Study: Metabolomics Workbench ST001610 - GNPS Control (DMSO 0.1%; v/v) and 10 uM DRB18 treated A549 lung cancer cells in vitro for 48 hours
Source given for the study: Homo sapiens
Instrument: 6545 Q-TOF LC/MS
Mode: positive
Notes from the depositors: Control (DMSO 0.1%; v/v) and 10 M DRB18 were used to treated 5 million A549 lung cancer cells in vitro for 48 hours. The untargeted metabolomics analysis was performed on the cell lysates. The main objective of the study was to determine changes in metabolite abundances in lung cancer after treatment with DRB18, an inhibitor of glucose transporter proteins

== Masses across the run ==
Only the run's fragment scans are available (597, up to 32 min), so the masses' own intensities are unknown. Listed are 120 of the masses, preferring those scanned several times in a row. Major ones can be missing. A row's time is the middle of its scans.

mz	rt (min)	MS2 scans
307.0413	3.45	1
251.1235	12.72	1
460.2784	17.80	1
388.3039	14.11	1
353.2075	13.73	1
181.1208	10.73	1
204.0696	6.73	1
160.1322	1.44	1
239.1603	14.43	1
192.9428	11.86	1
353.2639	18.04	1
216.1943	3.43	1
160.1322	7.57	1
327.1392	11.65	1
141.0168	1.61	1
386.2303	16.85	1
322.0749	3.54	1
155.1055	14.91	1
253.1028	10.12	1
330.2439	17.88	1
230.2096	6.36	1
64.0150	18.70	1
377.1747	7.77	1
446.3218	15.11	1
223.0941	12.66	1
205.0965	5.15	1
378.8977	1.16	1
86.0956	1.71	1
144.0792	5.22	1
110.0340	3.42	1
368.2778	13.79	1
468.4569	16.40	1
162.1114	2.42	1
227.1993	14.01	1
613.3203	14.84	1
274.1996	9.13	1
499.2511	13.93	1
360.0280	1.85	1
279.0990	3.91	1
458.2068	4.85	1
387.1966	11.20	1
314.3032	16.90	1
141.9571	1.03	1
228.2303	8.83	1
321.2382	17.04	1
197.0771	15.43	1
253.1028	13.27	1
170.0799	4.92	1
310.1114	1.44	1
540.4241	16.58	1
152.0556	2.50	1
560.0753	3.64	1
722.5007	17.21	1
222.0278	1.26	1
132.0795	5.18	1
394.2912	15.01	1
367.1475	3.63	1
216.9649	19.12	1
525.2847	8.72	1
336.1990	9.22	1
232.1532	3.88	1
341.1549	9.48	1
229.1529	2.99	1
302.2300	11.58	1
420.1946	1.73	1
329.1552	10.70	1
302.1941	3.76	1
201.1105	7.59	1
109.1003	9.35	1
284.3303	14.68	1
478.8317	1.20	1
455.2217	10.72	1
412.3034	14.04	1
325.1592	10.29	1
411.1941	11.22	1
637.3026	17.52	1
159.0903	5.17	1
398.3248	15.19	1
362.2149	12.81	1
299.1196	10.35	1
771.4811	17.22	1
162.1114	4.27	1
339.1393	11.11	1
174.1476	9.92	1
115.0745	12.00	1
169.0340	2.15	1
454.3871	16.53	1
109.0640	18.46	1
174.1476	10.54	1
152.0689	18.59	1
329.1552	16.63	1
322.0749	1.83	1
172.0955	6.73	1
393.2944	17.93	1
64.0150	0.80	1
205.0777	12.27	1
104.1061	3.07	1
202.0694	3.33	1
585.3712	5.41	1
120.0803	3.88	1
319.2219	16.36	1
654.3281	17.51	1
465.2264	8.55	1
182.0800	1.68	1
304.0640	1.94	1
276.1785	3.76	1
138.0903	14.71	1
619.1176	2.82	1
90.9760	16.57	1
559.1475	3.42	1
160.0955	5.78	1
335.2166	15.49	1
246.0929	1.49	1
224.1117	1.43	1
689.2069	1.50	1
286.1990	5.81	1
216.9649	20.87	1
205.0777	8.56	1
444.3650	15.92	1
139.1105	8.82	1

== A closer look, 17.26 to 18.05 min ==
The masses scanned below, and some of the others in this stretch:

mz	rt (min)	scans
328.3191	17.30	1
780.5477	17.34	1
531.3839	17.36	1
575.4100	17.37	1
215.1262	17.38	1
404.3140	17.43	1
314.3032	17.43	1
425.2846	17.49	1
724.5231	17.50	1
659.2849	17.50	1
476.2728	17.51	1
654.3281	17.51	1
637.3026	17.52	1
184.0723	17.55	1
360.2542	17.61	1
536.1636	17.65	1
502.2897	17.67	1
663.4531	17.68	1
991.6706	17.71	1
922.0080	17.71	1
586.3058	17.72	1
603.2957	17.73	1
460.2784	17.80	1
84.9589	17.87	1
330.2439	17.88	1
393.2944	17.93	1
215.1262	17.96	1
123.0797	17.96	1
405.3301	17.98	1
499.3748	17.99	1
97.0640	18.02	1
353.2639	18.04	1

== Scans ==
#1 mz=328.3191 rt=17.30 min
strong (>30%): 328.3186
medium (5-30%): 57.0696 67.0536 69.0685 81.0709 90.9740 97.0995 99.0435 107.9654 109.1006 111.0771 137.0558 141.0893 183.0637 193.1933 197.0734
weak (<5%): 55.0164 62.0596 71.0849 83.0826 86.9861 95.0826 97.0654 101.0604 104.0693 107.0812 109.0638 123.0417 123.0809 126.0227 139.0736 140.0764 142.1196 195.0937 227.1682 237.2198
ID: Ion formula probably C20H42NO2+.

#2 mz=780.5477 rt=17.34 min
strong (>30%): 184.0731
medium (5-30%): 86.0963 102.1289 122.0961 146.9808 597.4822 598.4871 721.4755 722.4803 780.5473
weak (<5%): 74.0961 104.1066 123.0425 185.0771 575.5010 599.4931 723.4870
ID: Ion formula probably C42H80NNaO8P+. Likely class: Glycerophospholipids.
Assigned peaks:
  m/z 86.0963 C5H12N+
  m/z 122.0961 C8H12N+
  m/z 146.9808 C2H5NaO4P+
  m/z 721.4755 C39H71NaO8P+
  m/z 780.5473 C42H80NNaO8P+ (precursor)

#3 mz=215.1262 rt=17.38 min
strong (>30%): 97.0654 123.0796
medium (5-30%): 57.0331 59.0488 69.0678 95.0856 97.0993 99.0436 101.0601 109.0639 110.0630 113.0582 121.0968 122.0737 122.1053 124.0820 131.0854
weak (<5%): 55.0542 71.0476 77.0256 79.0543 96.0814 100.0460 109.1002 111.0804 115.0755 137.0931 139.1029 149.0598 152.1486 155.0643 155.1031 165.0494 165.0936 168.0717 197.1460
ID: C11H19O4+; most likely C11H18O4 as [M+H]+. No structure assigned.
Assigned peaks:
  m/z 57.0331 C3H5O+
  m/z 59.0488 C3H7O+
  m/z 79.0543 C6H7+
  m/z 95.0856 C7H11+
  m/z 97.0654 C6H9O+
  m/z 99.0436 C5H7O2+
  m/z 101.0601 C5H9O2+
  m/z 109.0639 C7H9O+
  m/z 109.1002 C8H13+
  m/z 123.0796 C8H11O+
  m/z 131.0854 C10H11+

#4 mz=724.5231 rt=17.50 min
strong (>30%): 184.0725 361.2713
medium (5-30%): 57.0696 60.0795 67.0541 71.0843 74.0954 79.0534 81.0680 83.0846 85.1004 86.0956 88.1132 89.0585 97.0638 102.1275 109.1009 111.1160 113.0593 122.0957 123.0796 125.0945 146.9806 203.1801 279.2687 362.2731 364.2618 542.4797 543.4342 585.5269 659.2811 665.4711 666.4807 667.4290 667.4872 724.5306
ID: Ion formula probably C41H75NO7P+. Likely class: Glycerophospholipids.
Assigned peaks:
  m/z 57.0696 C4H9+
  m/z 60.0795 C3H10N+
  m/z 67.0541 C5H7+
  m/z 71.0843 C5H11+
  m/z 74.0954 C4H12N+
  m/z 79.0534 C6H7+
  m/z 83.0846 C6H11+
  m/z 85.1004 C6H13+
  m/z 86.0956 C5H12N+
  m/z 97.0638 C6H9O+
  m/z 102.1275 C6H16N+
  m/z 109.1009 C8H13+
  m/z 111.1160 C8H15+
  m/z 113.0593 C6H9O2+
  m/z 122.0957 C8H12N+
  m/z 123.0796 C8H11O+
  m/z 125.0945 C8H13O+
  m/z 184.0725 C5H15NO4P+
  m/z 203.1801 C15H23+
  m/z 279.2687 C19H35O+
  m/z 361.2713 C23H37O3+
  m/z 665.4711 C38H68NO6P+•
  m/z 666.4807 C38H69NO6P+
  m/z 667.4872 C38H70NO6P+•
  m/z 724.5306 C41H75NO7P+ (precursor)

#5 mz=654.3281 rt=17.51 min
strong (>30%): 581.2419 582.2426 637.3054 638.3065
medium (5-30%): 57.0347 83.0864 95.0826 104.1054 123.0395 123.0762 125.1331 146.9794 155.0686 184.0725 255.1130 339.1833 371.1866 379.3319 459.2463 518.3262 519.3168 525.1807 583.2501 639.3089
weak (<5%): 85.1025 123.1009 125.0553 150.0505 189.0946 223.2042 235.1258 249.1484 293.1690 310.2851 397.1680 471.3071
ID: Ion formula probably C33H54NO8P2+. This spectrum alone may not be enough to confirm it.
Assigned peaks:
  m/z 83.0864 C6H11+
  m/z 125.1331 C9H17+
  m/z 155.0686 C8H11O3+
  m/z 184.0725 C5H15NO4P+
  m/z 223.2042 C15H27O+
  m/z 249.1484 C15H21O3+
  m/z 255.1130 C13H20O3P+
  m/z 339.1833 C15H33O4P2+
  m/z 397.1680 C20H31O4P2+
  m/z 525.1807 C25H35O8P2+
  m/z 581.2419 C29H43O8P2+
  m/z 637.3054 C33H51O8P2+
  m/z 638.3065 C33H52O8P2+•
Structure candidates for C33H50O8P2 [M+NH4]+, most likely first:
  0.34 CC(C)(C)c1ccc(OP2(=O)OCC3(CO2)COP(=O)(Oc2ccc(C(C)(C)C)cc2C(C)(C)C)OC3)c(C(C)(C)C)c1
  0.66 none of these

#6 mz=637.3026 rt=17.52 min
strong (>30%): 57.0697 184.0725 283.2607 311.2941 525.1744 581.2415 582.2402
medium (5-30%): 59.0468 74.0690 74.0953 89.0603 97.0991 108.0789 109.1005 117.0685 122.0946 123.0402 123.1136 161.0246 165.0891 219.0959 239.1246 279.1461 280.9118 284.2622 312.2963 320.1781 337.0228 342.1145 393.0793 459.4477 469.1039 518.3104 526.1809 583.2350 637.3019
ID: Neutral losses: C4H8 to 581.2415. Small ions: 109.1005 C8H13+, 89.0603 C4H9O2+, 74.0953 C4H12N+, 57.0697 C4H9+. Formula: undetermined. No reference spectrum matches.

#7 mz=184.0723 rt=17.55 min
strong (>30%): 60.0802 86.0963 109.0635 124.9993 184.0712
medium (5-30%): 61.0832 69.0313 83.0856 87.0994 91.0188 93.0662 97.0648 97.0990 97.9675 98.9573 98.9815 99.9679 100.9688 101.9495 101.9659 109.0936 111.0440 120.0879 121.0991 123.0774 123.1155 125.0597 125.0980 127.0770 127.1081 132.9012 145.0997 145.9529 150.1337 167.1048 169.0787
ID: The ion is C5H15NO4P+. Likely class: Organic phosphoric acids and derivatives. May be an in-source fragment.
Assigned peaks:
  m/z 60.0802 C3H10N+
  m/z 86.0963 C5H12N+
  m/z 124.9993 C2H6O4P+
  m/z 184.0712 C5H15NO4P+ (precursor)

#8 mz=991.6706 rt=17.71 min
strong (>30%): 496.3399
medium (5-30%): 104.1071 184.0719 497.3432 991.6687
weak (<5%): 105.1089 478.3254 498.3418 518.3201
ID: The ion is C48H101N2O14P2+. Likely class: Glycerophospholipids.
Assigned peaks:
  m/z 104.1071 C5H14NO+
  m/z 184.0719 C5H15NO4P+
  m/z 478.3254 C24H49NO6P+
  m/z 991.6687 C48H101N2O14P2+ (precursor)

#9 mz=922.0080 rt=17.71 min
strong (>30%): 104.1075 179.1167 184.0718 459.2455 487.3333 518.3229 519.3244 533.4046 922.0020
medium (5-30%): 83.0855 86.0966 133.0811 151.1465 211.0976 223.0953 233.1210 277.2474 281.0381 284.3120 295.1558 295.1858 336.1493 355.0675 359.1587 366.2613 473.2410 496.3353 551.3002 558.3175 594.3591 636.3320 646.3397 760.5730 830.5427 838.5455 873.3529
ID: Small ions: 104.1075 C5H14NO+, 86.0966 C5H12N+, 83.0855 C6H11+. Formula: undetermined. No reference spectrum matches.

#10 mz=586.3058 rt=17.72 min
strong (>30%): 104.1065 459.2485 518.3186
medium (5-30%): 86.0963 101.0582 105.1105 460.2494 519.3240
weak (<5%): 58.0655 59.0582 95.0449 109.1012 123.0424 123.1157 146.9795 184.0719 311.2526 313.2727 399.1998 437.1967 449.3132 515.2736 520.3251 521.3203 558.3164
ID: Small ions: 104.1065 C5H14NO+, 86.0963 C5H12N+. Formula: undetermined. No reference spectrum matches.

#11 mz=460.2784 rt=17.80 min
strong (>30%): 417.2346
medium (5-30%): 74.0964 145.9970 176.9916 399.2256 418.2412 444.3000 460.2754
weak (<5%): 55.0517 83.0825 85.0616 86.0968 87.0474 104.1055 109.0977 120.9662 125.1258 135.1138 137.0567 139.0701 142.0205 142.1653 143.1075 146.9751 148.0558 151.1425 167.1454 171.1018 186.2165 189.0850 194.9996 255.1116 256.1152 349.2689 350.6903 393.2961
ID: Tentatively the lipid LPE O-16:1 (C21H44NO6P, [M+Na]+).
Assigned peaks:
  m/z 74.0964 C4H12N+
  m/z 145.9970 C2H6NNaO3P+
  m/z 176.9916 C3H7NaO5P+
  m/z 399.2256 C19H37NaO5P+
  m/z 417.2346 C19H39NaO6P+
  m/z 460.2754 C21H44NNaO6P+ (precursor)

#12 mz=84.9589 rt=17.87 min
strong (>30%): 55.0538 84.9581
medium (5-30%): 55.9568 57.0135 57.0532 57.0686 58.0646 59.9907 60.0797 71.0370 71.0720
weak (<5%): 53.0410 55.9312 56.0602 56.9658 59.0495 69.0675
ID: Formula: undetermined. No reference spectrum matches.

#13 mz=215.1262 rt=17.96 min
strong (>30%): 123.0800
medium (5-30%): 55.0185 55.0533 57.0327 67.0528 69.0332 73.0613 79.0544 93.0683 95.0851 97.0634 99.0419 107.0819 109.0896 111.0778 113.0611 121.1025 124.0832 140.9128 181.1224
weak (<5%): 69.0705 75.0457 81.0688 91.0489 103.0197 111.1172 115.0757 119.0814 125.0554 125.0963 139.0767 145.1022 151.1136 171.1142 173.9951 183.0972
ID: Ion formula probably C11H19O4+. This spectrum alone may not be enough to confirm it.
Assigned peaks:
  m/z 55.0185 C3H3O+
  m/z 55.0533 C4H7+
  m/z 57.0327 C3H5O+
  m/z 69.0332 C4H5O+
  m/z 79.0544 C6H7+
  m/z 95.0851 C7H11+
  m/z 97.0634 C6H9O+
  m/z 111.1172 C8H15+
  m/z 123.0800 C8H11O+

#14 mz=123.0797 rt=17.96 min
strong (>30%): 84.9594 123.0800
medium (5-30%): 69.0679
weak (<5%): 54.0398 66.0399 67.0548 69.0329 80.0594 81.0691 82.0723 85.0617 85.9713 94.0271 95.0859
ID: Ion formula probably C8H11O+. This spectrum alone may not be enough to confirm it.

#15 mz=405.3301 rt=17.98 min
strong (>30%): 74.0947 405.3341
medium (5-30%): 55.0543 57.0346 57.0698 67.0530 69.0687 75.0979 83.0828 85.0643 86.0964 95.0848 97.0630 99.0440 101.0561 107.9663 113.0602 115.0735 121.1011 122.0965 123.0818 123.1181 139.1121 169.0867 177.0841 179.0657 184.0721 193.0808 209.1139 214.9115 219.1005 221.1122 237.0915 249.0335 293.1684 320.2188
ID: Small ions: 139.1121 C9H15O+, 122.0965 C8H12N+, 121.1011 C9H13+, 113.0602 C6H9O2+, 95.0848 C7H11+, 86.0964 C5H12N+, 69.0687 C5H9+, 57.0698 C4H9+, 55.0543 C4H7+. Formula: undetermined. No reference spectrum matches.

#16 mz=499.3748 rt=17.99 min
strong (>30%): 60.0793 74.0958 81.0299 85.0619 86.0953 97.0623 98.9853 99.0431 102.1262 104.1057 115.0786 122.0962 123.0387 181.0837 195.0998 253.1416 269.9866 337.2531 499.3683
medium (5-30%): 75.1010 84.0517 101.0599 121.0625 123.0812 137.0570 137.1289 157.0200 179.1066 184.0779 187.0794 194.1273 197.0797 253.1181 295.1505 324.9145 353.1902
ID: Small ions: 122.0962 C8H12N+, 104.1057 C5H14NO+, 101.0599 C5H9O2+, 86.0953 C5H12N+, 74.0958 C4H12N+. Formula: undetermined. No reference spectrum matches.

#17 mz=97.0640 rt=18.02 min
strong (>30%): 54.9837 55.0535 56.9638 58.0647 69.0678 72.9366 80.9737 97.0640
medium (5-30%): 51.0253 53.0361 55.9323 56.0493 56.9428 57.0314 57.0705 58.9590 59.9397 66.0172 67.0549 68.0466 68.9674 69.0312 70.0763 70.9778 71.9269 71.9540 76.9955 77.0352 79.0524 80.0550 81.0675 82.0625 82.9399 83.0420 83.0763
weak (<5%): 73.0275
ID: Ion formula probably C6H9O+. Much of the strong signal is not assigned to this ion.

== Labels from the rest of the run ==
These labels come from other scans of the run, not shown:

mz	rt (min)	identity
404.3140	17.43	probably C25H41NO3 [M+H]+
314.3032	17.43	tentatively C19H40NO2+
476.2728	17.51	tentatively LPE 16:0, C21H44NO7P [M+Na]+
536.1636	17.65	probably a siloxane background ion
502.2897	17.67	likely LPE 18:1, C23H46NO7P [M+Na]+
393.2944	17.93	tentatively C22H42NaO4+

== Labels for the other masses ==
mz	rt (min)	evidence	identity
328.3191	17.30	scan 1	tentatively C20H42NO2+
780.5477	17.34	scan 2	tentatively C42H80NNaO8P+
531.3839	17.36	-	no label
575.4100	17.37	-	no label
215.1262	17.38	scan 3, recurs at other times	probably C11H18O4 [M+H]+ (perhaps background, or a peak's tail)
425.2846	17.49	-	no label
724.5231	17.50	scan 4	tentatively C41H75NO7P+
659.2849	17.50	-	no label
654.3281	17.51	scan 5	tentatively C33H54NO8P2+
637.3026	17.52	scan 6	no label
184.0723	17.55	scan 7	C5H15NO4P+
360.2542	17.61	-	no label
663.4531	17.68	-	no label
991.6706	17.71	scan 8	C48H101N2O14P2+
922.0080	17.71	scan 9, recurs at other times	no label (perhaps background, or a peak's tail)
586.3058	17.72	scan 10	no label
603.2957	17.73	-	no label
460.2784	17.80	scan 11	tentatively LPE O-16:1, C21H44NO6P [M+Na]+
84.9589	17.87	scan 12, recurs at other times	no label (perhaps background, or a peak's tail)
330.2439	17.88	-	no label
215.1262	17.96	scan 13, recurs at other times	tentatively C11H19O4+ (perhaps background, or a peak's tail)
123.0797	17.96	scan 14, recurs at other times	tentatively C8H11O+ (perhaps background, or a peak's tail)
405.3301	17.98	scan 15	no label
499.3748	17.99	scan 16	no label
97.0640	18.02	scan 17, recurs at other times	tentatively C6H9O+ (the spectrum may be mixed) (perhaps background, or a peak's tail)
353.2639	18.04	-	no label